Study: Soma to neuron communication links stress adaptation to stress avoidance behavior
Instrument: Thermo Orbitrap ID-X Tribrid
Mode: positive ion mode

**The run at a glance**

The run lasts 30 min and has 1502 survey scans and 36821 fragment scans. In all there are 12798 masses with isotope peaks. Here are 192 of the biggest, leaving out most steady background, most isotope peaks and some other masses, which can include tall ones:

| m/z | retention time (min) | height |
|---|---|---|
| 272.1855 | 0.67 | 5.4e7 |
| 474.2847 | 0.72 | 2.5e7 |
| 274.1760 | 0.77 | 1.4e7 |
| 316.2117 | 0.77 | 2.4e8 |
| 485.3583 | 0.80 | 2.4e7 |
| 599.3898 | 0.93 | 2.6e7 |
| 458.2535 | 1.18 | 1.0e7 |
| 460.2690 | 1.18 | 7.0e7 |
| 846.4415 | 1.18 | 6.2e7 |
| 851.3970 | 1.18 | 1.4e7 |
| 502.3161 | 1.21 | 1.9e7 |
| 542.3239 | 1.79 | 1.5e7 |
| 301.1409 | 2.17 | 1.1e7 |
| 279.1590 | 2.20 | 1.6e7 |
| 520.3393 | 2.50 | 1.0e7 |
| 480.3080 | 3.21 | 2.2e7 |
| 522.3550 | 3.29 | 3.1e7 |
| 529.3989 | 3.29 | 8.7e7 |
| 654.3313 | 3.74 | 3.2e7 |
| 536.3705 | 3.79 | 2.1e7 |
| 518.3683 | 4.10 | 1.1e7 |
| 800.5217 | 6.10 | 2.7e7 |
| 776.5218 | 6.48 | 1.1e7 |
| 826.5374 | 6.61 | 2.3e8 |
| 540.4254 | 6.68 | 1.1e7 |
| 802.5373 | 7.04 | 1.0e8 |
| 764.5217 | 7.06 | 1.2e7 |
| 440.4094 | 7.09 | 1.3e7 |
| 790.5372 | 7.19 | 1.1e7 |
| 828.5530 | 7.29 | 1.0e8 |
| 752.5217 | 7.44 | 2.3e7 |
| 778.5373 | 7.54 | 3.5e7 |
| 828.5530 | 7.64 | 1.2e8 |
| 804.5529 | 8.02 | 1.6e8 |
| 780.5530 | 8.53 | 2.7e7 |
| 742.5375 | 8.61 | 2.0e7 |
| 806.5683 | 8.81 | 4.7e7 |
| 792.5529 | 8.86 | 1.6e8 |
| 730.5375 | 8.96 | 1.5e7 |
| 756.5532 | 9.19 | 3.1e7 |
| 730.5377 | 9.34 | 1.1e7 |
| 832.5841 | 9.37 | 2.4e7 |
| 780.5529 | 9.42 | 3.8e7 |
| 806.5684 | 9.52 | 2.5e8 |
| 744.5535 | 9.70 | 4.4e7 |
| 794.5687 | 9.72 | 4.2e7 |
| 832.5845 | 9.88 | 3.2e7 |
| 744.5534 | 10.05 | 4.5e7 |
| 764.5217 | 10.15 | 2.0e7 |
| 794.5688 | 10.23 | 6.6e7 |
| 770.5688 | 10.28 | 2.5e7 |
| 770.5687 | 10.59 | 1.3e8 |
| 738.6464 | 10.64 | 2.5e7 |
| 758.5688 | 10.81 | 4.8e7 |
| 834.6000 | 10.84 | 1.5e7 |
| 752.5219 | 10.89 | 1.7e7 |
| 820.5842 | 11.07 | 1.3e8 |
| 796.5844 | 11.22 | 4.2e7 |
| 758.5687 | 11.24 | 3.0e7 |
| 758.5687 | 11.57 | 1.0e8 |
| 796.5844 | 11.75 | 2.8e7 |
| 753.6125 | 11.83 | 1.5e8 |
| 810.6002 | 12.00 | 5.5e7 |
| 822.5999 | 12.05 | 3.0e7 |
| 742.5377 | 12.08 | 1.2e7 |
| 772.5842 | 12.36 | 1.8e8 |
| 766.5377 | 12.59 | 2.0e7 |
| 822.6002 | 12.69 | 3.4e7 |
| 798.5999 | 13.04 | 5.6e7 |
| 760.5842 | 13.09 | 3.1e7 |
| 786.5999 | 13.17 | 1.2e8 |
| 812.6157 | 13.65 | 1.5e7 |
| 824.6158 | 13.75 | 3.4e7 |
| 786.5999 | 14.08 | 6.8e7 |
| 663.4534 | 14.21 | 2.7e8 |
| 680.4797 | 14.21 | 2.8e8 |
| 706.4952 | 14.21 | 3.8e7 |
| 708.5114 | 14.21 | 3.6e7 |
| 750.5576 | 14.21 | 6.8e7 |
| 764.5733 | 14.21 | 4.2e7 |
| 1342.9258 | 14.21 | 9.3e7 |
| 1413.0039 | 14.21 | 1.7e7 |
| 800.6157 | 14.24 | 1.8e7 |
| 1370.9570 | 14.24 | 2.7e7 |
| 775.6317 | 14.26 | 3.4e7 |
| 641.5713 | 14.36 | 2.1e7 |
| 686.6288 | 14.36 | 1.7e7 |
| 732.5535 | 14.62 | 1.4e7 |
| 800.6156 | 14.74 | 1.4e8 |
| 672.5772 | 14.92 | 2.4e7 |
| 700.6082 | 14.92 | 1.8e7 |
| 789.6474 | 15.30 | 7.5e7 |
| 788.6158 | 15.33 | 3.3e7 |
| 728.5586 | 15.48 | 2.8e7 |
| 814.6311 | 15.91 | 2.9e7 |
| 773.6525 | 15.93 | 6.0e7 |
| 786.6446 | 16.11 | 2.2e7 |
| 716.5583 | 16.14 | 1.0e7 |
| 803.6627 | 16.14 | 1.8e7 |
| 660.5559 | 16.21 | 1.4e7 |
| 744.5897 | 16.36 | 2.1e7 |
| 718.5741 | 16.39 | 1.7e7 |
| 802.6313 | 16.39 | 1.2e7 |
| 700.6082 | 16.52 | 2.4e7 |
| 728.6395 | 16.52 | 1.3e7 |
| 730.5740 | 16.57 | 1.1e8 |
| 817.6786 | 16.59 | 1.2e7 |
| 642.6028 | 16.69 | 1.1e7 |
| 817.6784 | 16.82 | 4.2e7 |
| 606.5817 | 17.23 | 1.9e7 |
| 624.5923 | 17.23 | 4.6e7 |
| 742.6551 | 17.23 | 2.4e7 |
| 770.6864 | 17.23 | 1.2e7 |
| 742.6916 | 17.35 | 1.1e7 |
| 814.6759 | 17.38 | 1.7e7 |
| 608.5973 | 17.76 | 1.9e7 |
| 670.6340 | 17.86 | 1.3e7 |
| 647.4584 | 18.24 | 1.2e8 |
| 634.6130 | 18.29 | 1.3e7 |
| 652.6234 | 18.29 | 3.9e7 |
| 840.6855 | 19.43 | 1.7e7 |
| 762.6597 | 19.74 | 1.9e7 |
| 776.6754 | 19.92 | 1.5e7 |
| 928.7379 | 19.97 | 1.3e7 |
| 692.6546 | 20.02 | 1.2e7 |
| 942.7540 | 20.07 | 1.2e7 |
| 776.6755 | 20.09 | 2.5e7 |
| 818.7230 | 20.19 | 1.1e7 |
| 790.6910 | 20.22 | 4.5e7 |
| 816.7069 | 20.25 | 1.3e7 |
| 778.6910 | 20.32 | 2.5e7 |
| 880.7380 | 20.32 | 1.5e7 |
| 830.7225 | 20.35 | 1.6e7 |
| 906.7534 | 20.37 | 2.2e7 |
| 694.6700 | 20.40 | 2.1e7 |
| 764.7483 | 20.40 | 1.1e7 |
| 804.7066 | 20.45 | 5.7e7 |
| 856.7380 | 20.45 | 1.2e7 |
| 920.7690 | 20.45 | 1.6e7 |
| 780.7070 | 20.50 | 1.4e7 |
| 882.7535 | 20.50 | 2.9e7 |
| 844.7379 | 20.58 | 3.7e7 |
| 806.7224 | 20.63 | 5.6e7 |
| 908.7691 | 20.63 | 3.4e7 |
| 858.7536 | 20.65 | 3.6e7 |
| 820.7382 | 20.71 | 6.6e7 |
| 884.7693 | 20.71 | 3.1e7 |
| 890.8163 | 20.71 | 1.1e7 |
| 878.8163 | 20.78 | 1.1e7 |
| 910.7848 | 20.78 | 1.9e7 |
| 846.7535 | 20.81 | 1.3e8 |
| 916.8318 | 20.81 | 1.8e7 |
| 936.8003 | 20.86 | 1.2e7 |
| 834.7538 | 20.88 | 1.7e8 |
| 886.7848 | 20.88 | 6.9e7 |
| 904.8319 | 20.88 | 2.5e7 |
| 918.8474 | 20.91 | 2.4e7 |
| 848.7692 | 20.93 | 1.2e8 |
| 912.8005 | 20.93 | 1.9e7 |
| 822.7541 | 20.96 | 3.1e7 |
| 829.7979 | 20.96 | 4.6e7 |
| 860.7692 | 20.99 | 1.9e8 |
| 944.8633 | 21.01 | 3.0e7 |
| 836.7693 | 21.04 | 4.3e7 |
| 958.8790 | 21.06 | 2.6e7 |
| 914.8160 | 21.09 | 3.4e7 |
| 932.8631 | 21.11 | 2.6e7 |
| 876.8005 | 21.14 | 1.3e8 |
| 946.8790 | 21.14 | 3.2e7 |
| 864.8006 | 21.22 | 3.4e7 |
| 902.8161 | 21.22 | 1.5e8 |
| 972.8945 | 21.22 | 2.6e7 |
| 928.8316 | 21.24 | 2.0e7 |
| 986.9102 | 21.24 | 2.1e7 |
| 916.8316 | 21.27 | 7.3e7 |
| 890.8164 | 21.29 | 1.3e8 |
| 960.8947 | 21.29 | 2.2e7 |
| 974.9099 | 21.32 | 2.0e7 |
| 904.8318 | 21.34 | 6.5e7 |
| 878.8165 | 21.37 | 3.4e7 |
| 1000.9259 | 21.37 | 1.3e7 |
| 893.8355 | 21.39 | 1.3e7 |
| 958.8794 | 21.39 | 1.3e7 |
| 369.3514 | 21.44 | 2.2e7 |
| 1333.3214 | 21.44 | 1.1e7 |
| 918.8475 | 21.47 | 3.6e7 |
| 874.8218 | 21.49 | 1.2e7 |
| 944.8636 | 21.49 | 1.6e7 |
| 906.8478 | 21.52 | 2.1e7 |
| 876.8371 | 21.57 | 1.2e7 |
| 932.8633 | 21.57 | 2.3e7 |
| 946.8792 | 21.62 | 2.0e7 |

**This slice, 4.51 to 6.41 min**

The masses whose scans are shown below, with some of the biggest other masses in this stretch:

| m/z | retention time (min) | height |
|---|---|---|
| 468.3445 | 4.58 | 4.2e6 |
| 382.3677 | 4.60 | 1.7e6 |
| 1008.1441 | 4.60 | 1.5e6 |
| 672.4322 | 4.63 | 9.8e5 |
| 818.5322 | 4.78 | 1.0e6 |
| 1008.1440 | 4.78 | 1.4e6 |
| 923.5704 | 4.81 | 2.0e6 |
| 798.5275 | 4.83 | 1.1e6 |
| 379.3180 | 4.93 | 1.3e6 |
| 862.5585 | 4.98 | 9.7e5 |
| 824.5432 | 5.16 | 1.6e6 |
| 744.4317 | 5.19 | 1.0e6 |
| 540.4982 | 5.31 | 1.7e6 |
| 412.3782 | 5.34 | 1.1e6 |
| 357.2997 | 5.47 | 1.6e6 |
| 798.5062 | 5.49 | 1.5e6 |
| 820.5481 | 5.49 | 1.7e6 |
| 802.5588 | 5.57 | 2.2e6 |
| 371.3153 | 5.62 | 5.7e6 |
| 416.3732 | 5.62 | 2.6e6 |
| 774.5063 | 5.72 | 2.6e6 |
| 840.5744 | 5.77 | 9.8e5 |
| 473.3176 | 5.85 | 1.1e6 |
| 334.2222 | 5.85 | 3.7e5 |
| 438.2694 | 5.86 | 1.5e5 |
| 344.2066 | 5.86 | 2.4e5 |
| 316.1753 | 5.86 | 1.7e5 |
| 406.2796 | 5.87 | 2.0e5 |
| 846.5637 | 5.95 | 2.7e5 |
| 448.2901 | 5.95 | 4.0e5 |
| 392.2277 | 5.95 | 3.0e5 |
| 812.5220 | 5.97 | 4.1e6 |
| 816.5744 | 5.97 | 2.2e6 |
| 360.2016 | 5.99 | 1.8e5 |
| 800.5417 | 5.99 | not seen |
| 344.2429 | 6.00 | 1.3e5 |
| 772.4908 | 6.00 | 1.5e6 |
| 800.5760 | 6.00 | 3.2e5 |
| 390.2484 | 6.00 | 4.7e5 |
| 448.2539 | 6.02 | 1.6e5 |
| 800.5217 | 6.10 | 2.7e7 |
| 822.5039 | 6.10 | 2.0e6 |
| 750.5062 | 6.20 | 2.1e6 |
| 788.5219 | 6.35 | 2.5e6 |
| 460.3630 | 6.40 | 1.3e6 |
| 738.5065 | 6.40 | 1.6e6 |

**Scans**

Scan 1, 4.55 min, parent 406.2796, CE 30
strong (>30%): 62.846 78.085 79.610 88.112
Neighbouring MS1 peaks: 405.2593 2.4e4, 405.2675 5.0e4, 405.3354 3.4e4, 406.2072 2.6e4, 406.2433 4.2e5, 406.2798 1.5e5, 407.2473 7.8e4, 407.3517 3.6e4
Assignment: Tentative composition C20H40NO7+. A better scan would help confirm this. Much of the strong signal is not assigned to this ion. The spectrum may be mixed.

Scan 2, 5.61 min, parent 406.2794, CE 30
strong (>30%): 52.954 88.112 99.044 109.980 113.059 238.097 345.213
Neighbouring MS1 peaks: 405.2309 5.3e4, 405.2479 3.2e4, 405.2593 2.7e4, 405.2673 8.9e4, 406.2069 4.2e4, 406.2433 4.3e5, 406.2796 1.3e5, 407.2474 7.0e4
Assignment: Tentative composition C20H40NO7+. Another ion of the same compound would help confirm this. The spectrum may be mixed.
Fragment ions: 113.059: C6H9O2+; 99.044: C5H7O2+; 88.112: C5H14N+

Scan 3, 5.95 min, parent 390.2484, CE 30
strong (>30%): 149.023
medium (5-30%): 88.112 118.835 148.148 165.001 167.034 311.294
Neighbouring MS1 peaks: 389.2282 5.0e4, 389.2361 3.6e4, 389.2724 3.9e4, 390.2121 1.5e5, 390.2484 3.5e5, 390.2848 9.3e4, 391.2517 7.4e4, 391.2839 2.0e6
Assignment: Tentative composition C19H36NO7+. Another ion of the same compound would help confirm this.
Fragment ions: 167.034: C8H7O4+; 149.023: C8H5O3+; 88.112: C5H14N+

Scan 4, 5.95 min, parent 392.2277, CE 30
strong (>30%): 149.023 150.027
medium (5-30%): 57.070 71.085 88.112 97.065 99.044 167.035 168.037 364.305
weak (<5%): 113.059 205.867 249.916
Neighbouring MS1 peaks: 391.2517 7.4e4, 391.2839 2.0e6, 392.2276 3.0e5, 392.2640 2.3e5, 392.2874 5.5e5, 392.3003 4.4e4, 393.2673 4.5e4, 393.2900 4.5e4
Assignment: Tentative composition C18H34NO8+. Another ion of the same compound would help confirm this. The spectrum may be mixed.
Fragment ions: 149.023: C8H5O3+; 113.059: C6H9O2+; 99.044: C5H7O2+; 97.065: C6H9O+; 88.112: C5H14N+; 71.085: C5H11+; 57.070: C4H9+

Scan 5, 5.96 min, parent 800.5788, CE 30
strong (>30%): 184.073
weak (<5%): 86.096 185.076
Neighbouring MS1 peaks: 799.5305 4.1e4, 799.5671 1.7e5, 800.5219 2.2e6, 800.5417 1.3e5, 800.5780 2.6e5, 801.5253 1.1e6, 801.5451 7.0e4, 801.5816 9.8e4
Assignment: Tentative composition C44H83NO9P+. Class: Glycerophospholipids. The spectrum may be mixed.
Fragment ions: 184.073: C5H15NO4P+

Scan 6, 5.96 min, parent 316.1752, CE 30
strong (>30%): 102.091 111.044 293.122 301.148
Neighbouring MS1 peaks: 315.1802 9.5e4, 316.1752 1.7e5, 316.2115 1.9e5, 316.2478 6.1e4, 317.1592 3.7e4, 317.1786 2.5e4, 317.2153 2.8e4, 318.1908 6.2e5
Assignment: Tentative composition C15H26NO6+. The spectrum may be mixed.
Fragment ions: 111.044: C6H7O2+; 102.091: C5H12NO+

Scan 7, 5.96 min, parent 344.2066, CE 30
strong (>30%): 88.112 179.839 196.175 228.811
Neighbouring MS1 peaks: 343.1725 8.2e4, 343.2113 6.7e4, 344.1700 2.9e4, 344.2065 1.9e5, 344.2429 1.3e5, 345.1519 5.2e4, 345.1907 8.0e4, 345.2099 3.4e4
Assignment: Tentative composition C17H30NO6+. Another ion of the same compound would help confirm this. The spectrum may be mixed.

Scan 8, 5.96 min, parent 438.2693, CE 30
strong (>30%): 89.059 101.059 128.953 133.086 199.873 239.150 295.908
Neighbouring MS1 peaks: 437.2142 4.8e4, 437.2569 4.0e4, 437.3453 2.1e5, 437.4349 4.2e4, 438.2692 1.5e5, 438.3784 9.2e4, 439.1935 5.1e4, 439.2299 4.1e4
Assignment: Tentative composition C20H40NO9+. A better scan would help confirm this. The spectrum may be mixed.

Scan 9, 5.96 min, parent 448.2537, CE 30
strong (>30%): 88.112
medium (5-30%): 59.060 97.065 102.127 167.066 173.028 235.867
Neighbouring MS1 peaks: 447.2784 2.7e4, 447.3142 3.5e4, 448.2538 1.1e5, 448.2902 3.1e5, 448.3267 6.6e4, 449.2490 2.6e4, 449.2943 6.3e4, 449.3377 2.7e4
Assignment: Tentative composition C21H38NO9+. A better scan would help confirm this. The spectrum may be mixed.
Fragment ions: 102.127: C6H16N+; 97.065: C6H9O+; 88.112: C5H14N+

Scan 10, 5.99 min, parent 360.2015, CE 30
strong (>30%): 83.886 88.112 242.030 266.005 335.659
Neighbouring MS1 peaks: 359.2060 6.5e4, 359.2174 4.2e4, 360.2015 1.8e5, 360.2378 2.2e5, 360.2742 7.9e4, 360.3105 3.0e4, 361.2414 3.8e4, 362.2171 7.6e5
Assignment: Tentative composition C17H30NO7+. Another ion of the same compound would help confirm this. Much of the strong signal is not assigned to this ion. The spectrum may be mixed.

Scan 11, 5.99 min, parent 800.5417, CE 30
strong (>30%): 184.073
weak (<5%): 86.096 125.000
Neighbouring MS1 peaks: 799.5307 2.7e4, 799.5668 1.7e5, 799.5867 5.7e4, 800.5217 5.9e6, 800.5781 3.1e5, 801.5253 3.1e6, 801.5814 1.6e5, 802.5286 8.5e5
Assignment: Likely formula C43H78NO10P ([M+H]+, ion C43H79NO10P+). Class: Glycerophospholipids.
Fragment ions: 184.073: C5H15NO4P+

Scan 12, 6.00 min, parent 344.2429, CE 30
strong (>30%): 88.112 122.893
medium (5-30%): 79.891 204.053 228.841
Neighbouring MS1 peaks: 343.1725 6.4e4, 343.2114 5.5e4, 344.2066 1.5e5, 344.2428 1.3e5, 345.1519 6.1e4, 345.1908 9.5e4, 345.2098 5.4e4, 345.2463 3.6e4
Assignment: Tentative composition C18H34NO5+. Much of the strong signal is not assigned to this ion. The spectrum may be mixed.

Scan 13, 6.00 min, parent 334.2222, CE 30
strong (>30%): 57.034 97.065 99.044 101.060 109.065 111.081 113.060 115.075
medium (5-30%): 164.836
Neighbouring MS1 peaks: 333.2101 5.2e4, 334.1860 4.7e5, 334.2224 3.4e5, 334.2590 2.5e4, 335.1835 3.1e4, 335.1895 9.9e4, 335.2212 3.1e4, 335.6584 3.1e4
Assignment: Likely formula C16H28O6 ([M+NH4]+, ion C16H32NO6+). The spectrum may be mixed.
Fragment ions: 115.075: C6H11O2+; 113.060: C6H9O2+; 111.081: C7H11O+; 109.065: C7H9O+; 101.060: C5H9O2+; 99.044: C5H7O2+; 97.065: C6H9O+; 57.034: C3H5O+

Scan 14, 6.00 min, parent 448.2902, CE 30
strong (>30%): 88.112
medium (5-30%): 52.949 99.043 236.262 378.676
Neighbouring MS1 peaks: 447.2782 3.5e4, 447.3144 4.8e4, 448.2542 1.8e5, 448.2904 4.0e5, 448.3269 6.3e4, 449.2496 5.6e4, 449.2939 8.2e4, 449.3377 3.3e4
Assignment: Fragments with one fitting formula: 88.112 C5H14N+. Formula candidates: C22H42NO8+ 0.15. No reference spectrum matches.

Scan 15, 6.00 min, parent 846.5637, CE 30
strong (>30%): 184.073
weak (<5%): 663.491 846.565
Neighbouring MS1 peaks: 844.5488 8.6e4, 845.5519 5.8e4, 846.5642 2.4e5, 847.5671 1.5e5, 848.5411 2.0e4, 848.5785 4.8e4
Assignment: Likely formula C48H80NO9P ([M+H]+, ion C48H81NO9P+). Class: Glycerophospholipids.
Fragment ions: 846.565: precursor; 184.073: C5H15NO4P+

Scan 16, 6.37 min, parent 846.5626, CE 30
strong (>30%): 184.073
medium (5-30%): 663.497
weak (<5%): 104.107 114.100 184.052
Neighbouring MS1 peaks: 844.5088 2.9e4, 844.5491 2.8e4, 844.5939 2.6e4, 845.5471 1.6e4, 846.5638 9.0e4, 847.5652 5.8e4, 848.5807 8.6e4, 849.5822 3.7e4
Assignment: The ion is C46H82NNaO9P+. Another ion of the same compound would help confirm this.
Fragment ions: 663.497: C43H67O5+

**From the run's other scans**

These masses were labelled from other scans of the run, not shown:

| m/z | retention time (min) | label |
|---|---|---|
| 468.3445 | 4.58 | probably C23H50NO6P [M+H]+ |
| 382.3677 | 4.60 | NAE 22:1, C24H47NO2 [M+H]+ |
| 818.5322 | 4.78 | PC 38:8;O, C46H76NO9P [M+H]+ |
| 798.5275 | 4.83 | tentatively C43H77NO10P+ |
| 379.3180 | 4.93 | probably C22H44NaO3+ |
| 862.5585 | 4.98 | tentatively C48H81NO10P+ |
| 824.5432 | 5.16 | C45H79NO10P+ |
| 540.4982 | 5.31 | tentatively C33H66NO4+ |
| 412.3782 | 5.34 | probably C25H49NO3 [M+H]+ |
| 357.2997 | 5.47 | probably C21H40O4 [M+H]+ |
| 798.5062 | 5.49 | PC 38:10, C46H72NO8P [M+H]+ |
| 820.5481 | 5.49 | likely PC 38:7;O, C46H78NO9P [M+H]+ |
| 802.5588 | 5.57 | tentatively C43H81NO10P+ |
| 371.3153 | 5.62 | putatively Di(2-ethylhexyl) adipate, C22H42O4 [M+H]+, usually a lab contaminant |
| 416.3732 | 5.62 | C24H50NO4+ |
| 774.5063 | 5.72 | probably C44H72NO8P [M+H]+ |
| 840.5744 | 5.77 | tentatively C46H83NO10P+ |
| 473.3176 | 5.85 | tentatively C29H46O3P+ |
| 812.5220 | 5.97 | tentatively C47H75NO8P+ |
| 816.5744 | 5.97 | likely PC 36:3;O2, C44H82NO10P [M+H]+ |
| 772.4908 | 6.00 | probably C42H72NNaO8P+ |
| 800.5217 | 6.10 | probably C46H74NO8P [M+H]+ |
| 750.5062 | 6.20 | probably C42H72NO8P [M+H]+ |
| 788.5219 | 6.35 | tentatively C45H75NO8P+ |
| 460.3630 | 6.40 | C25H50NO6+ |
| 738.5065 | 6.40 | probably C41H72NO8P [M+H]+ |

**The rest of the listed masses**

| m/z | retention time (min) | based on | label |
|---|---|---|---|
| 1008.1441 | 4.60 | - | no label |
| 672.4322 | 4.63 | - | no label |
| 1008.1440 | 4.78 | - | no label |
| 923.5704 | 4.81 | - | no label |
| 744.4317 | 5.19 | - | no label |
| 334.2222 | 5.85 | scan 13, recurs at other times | probably C16H28O6 [M+NH4]+ (the spectrum may be mixed) (perhaps background, or a peak's tail) |
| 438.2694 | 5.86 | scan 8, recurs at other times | tentatively C20H40NO9+ (the spectrum may be mixed) (perhaps background, or a peak's tail) |
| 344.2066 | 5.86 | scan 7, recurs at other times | tentatively C17H30NO6+ (the spectrum may be mixed) (perhaps background, or a peak's tail) |
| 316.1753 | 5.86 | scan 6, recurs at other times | tentatively C15H26NO6+ (the spectrum may be mixed) (perhaps background, or a peak's tail) |
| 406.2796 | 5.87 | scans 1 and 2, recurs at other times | tentatively C20H40NO7+ (the spectrum may be mixed) (perhaps background, or a peak's tail) |
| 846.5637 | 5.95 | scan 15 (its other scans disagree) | probably C48H80NO9P [M+H]+ |
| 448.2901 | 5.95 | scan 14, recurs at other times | no label (perhaps background, or a peak's tail) |
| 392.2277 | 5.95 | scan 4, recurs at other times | tentatively C18H34NO8+ (the spectrum may be mixed) (perhaps background, or a peak's tail) |
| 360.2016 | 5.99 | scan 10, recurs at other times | tentatively C17H30NO7+ (the spectrum may be mixed) (perhaps background, or a peak's tail) |
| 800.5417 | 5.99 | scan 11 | probably C43H78NO10P [M+H]+ (not in the survey scan, so doubtful) |
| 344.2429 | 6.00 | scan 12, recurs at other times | tentatively C18H34NO5+ (the spectrum may be mixed) (perhaps background, or a peak's tail) |
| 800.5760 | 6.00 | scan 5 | tentatively C44H83NO9P+ (the spectrum may be mixed) |
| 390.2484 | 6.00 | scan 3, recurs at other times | tentatively C19H36NO7+ (perhaps background, or a peak's tail) |
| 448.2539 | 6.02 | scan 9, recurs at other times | tentatively C21H38NO9+ (the spectrum may be mixed) (perhaps background, or a peak's tail) |
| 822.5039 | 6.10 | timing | probably [M+Na]+ of the molecule that gives 800.5217 (C46H74NO8P) |

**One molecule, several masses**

- At 6.10 min, 2 masses probably come from one molecule, C46H74NO8P: 800.5217 [M+H]+ and 822.5039 [M+Na]+.